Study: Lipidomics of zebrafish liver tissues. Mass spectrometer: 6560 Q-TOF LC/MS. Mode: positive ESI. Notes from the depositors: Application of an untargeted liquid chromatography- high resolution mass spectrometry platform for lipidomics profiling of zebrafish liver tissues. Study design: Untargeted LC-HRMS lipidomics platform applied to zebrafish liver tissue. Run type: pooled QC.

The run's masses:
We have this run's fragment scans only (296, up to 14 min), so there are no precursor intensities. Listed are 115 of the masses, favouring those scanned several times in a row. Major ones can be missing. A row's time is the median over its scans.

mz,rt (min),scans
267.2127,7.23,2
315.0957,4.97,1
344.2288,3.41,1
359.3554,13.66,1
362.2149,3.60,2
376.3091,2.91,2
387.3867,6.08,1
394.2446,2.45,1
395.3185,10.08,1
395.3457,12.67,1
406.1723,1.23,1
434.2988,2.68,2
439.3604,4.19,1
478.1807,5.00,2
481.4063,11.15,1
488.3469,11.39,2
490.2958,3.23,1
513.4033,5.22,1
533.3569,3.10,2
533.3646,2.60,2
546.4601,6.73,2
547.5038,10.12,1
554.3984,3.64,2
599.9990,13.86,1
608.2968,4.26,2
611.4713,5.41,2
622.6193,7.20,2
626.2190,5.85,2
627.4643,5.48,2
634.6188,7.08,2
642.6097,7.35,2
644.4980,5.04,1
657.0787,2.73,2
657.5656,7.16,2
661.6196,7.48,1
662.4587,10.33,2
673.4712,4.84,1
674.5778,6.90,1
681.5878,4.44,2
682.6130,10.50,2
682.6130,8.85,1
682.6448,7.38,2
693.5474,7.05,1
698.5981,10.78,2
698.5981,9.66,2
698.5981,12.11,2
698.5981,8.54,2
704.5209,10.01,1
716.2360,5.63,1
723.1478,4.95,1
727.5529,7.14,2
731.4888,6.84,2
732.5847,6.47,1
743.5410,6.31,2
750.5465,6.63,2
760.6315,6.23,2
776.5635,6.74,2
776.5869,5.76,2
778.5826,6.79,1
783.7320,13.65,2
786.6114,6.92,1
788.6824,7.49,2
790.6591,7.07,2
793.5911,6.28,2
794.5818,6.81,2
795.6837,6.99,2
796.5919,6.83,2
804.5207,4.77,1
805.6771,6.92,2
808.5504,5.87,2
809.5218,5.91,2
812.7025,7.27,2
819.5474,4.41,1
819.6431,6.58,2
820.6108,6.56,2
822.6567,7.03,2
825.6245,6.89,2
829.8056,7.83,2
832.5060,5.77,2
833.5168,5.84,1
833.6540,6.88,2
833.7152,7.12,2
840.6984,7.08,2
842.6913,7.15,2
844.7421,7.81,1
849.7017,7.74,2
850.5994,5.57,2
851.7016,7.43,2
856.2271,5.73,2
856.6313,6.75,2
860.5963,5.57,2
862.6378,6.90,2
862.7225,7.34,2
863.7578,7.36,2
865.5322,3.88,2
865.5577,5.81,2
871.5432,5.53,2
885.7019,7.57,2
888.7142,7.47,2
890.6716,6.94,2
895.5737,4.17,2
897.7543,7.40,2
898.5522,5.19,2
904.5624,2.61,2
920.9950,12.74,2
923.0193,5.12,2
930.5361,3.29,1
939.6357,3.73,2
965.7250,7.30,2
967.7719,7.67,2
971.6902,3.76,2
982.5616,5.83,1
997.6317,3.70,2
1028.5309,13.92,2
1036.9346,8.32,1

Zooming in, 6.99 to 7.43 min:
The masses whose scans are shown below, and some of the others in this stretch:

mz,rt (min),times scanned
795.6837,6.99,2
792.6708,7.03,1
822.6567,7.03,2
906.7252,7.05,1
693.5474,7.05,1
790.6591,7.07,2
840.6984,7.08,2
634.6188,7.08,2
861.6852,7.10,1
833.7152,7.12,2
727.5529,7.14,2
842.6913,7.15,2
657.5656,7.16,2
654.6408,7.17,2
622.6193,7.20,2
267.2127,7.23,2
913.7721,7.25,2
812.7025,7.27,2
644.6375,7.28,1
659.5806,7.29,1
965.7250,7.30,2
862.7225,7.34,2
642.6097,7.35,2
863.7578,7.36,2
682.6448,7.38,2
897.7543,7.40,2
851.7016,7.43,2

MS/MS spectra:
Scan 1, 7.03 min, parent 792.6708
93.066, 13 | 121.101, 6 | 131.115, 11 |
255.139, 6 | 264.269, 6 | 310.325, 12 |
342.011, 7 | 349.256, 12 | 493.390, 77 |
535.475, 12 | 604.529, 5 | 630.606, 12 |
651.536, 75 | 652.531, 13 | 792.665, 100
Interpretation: Best ion formula, uncertain: C48H88NO7+. The selected precursor is its M+2 isotope peak.

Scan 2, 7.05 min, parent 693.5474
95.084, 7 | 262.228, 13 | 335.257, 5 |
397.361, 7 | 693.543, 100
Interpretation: Best ion formula, uncertain: C43H74NaO5+.

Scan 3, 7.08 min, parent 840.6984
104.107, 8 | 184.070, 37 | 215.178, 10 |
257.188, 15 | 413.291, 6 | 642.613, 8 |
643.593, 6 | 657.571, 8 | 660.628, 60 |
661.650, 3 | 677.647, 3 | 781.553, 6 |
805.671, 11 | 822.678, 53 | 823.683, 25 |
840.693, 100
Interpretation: Precursor loses H2O to 822.678, C6H12O6 to 660.628. Fragments with one fitting formula: 104.107 C5H14NO+. Formula: undetermined. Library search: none.

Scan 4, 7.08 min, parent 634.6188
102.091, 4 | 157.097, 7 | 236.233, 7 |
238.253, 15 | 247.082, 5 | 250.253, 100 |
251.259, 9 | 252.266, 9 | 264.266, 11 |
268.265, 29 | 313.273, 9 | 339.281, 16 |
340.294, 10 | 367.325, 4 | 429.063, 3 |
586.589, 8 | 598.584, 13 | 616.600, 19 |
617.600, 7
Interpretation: Ion C41H80NO3+, likely [M+H]+ of C41H79NO3; structure open. Likely class: Sphingolipids.
Peak assignments:
238.253 = C16H32N+
250.253 = C17H32N+
268.265 = C17H34NO+
313.273 = C19H37O3+
586.589 = C40H76NO+ loss of CH4O2
616.600 = C41H78NO2+ loss of H2O

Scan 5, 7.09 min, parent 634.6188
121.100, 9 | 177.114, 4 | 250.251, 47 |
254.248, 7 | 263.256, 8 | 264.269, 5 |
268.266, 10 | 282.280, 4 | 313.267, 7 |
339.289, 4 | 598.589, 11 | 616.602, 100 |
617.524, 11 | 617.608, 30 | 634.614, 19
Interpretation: Ion C41H80NO3+, likely [M+H]+ of C41H79NO3; structure open. Likely class: Sphingolipids.
Peak assignments:
121.100 = C9H13+
250.251 = C17H32N+
254.248 = C16H32NO+
264.269 = C18H34N+
282.280 = C18H36NO+
339.289 = C21H39O3+
598.589 = C41H76NO+ loss of 2 H2O
616.602 = C41H78NO2+ loss of H2O
634.614 = C41H80NO3+ (precursor)

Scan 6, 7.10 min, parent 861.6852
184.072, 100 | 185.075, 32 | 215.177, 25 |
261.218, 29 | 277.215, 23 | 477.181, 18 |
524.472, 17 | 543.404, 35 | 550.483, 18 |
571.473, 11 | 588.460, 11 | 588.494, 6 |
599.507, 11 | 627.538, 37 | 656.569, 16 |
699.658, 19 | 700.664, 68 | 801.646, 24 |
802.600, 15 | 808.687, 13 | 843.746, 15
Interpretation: Best ion formula, uncertain: C49H95N2NaO6P+. This ion alone may not settle the call.
Peak assignments:
801.646 = C48H91NaO5P+ loss of CH4N2O

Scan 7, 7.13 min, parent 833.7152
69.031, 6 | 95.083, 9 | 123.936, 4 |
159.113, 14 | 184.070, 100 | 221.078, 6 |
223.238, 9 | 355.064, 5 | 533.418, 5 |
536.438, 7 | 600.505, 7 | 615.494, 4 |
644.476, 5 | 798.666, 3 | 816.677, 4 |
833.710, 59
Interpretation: Best ion formula, uncertain: C47H98N2O7P+.

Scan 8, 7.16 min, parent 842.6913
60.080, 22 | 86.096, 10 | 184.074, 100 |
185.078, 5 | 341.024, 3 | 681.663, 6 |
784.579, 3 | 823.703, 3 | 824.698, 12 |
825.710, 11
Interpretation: Fragments with one fitting formula: 86.096 C5H12N+, 60.080 C3H10N+. Formula: undetermined. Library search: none.

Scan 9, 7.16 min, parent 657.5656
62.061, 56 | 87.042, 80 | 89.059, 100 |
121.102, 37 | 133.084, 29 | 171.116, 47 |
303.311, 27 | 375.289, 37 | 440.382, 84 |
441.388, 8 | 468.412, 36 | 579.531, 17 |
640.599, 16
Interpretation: Best ion formula, uncertain: C41H78KO3+. This ion alone may not settle the call.

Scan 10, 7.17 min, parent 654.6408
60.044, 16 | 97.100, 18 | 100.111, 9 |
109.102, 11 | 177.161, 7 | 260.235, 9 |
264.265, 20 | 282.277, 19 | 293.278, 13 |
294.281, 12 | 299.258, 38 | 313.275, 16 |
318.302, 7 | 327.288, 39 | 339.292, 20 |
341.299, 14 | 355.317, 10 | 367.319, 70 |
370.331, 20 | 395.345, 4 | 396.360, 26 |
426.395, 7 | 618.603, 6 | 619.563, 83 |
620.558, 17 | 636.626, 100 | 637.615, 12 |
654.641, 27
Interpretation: Best ion formula, uncertain: C41H84NO4+.

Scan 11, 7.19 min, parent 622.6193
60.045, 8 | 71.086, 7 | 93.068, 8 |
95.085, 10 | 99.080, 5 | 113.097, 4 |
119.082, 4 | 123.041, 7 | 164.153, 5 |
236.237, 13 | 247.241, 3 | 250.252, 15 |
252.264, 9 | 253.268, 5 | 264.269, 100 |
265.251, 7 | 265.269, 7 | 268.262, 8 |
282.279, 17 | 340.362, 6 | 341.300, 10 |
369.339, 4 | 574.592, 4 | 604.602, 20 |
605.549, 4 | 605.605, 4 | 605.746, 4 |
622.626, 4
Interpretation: The fragments point to ceramide: Cer 18:1;O2/22:0, C40H79NO3, [M+H]+.
Peak assignments:
60.045 = C2H6NO+
71.086 = C5H11+
95.085 = C7H11+
99.080 = C6H11O+
236.237 = C16H30N+
250.252 = C17H32N+
264.269 = C18H34N+
265.251 = C18H33O+
268.262 = C17H34NO+
282.279 = C18H36NO+
604.602 = C40H78NO2+ loss of H2O

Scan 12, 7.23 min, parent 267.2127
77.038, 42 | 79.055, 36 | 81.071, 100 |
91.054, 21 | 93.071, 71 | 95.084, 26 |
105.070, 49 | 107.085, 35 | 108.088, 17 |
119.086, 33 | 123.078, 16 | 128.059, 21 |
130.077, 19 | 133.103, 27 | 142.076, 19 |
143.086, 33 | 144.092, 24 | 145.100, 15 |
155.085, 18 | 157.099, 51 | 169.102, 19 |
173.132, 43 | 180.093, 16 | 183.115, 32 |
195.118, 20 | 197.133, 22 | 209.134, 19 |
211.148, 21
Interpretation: Ion formula C20H27+; adduct and structure open.
Peak assignments:
77.038 = C6H5+
81.071 = C6H9+
91.054 = C7H7+
93.071 = C7H9+
105.070 = C8H9+
107.085 = C8H11+
119.086 = C9H11+
130.077 = C10H10+•
143.086 = C11H11+
144.092 = C11H12+•
145.100 = C11H13+
155.085 = C12H11+
169.102 = C13H13+ loss of C7H14
173.132 = C13H17+ loss of C7H10
197.133 = C15H17+ loss of C5H10
211.148 = C16H19+ loss of C4H8

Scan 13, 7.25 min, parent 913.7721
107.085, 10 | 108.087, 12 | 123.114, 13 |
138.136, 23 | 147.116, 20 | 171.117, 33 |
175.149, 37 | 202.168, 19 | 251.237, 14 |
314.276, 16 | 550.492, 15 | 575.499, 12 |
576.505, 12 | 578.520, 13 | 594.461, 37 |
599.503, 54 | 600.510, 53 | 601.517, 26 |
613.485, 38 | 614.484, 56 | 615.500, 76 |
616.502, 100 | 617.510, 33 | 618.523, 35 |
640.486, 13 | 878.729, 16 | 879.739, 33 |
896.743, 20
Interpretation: Best ion formula, uncertain: C61H101O5+.
Peak assignments:
107.085 = C8H11+
147.116 = C11H15+
171.117 = C13H15+
175.149 = C13H19+
251.237 = C17H31O+
594.461 = C39H62O4+•
599.503 = C39H67O4+
600.510 = C39H68O4+•
601.517 = C39H69O4+
613.485 = C39H65O5+
615.500 = C39H67O5+
616.502 = C39H68O5+•
617.510 = C39H69O5+
618.523 = C39H70O5+•
640.486 = C44H64O3+•

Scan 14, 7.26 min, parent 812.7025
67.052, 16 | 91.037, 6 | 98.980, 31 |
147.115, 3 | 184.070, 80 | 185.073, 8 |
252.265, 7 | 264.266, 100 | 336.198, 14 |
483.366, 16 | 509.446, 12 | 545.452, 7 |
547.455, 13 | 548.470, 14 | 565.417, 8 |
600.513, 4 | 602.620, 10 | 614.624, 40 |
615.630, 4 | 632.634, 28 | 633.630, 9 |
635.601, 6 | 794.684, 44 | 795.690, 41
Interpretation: Precursor loses H2O to 794.684, C6H12O6 to 632.634. Formula: undetermined. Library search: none.

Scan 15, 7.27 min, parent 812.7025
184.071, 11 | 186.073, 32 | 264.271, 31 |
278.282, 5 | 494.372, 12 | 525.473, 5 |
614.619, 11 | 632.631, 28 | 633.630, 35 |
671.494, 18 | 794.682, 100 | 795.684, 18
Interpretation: Ion C48H94NO8+, likely [M+H]+ of C48H93NO8; structure open. Likely class: Sphingolipids. This scan alone may not settle the call.
Peak assignments:
278.282 = C19H36N+
614.619 = C42H80NO+
632.631 = C42H82NO2+
633.630 = C46H81+
794.682 = C48H92NO7+ loss of H2O

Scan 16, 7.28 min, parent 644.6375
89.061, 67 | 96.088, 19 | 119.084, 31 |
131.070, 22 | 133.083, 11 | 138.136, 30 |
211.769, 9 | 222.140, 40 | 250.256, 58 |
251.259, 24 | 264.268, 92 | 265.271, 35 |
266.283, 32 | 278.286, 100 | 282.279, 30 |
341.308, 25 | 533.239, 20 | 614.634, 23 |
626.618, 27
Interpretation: Cer 43:2;O2, C43H83NO3, [M+H-H2O]+; ceramide by its class-specific fragments.
Peak assignments:
119.084 = C9H11+
264.268 = C18H34N+
266.283 = C18H36N+
282.279 = C18H36NO+
341.308 = C24H39N+•

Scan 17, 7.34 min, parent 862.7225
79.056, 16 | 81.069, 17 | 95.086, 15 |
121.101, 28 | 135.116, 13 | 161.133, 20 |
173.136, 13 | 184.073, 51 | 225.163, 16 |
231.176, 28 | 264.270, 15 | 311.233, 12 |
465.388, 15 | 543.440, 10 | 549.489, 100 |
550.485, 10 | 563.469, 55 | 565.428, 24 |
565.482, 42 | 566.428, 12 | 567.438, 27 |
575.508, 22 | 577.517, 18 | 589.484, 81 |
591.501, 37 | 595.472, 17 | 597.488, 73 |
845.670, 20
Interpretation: Fragments with one fitting formula: 161.133 C12H17+, 135.116 C10H15+, 121.101 C9H13+, 95.086 C7H11+. Formula: undetermined. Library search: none.

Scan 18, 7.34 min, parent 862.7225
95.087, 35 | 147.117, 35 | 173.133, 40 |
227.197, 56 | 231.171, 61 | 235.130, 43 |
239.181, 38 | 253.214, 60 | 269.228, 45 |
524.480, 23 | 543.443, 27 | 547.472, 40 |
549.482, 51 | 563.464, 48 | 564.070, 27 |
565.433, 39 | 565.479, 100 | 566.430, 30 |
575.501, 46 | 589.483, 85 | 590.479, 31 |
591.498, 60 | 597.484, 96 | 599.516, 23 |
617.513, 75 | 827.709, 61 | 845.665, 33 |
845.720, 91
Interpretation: Fragments with one fitting formula: 173.133 C13H17+, 147.117 C11H15+. Formula: undetermined. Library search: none.

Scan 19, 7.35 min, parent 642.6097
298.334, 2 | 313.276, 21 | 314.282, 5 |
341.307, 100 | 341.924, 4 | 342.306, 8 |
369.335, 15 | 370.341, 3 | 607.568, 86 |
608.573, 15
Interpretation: Ion formula C39H80NO5+; adduct and structure open. Likely class: Glycerolipids.
Peak assignments:
313.276 = C22H35N+•
341.307 = C21H41O3+
369.335 = C23H45O3+
607.568 = C39H75O4+ loss of H2O + NH3

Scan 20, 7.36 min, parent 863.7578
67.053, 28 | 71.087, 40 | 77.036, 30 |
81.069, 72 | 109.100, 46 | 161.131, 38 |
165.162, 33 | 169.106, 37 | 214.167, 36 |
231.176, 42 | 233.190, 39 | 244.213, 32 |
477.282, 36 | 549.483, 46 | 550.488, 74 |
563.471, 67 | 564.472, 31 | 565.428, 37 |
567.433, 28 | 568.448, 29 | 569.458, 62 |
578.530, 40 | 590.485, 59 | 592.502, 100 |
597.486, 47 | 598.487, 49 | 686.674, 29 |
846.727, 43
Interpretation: Precursor loses NH3 to 846.727. Fragments with one fitting formula: 81.069 C6H9+. Formula: undetermined. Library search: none.

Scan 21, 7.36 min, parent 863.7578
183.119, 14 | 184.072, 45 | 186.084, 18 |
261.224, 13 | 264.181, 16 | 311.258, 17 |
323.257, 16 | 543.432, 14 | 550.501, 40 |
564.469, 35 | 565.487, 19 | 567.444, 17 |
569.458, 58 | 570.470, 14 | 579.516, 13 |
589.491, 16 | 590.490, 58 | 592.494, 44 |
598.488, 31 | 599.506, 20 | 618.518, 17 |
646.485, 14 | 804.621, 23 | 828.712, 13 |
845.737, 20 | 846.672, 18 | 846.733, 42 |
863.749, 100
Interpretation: Precursor loses H2O to 845.737, H2O + NH3 to 828.712. Formula: undetermined. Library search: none.

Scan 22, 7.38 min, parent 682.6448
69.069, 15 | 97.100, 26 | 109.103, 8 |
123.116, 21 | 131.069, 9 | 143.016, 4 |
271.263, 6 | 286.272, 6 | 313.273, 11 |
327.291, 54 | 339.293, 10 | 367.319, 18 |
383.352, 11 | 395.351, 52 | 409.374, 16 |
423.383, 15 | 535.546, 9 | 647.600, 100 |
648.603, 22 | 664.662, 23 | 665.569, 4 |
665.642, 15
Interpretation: Precursor loses H2O + NH3 to 647.600. Fragments with one fitting formula: 123.116 C9H15+, 97.100 C7H13+, 69.069 C5H9+. Formula: undetermined. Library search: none.

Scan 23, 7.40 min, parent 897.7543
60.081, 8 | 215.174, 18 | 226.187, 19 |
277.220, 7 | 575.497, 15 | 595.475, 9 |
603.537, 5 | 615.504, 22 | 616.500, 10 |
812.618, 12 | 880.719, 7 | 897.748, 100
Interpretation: Precursor loses NH3 to 880.719. Fragments with one fitting formula: 60.081 C3H10N+. Formula: undetermined. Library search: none.

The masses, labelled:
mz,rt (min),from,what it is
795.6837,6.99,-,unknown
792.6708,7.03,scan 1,perhaps an isotope peak of C48H88NO7+
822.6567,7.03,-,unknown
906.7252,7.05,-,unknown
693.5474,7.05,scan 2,tentatively C43H74NaO5+
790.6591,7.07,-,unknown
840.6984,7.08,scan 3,unknown
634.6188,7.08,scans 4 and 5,probably C41H79NO3 [M+H]+
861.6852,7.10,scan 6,tentatively C49H95N2NaO6P+
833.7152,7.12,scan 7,tentatively C47H98N2O7P+
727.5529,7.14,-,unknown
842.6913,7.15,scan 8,unknown
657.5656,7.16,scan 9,tentatively C41H78KO3+
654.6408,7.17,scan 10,tentatively C41H84NO4+
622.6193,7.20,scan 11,"Cer 18:1;O2/22:0, C40H79NO3 [M+H]+"
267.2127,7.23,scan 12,C20H27+
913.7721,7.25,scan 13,tentatively C61H101O5+
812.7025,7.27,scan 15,probably C48H93NO8 [M+H]+
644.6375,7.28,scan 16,"Cer 43:2;O2, C43H83NO3 [M+H-H2O]+"
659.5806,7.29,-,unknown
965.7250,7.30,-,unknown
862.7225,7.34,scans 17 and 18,unknown
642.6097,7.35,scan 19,C39H80NO5+
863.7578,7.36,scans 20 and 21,unknown
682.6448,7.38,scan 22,unknown
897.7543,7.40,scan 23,unknown
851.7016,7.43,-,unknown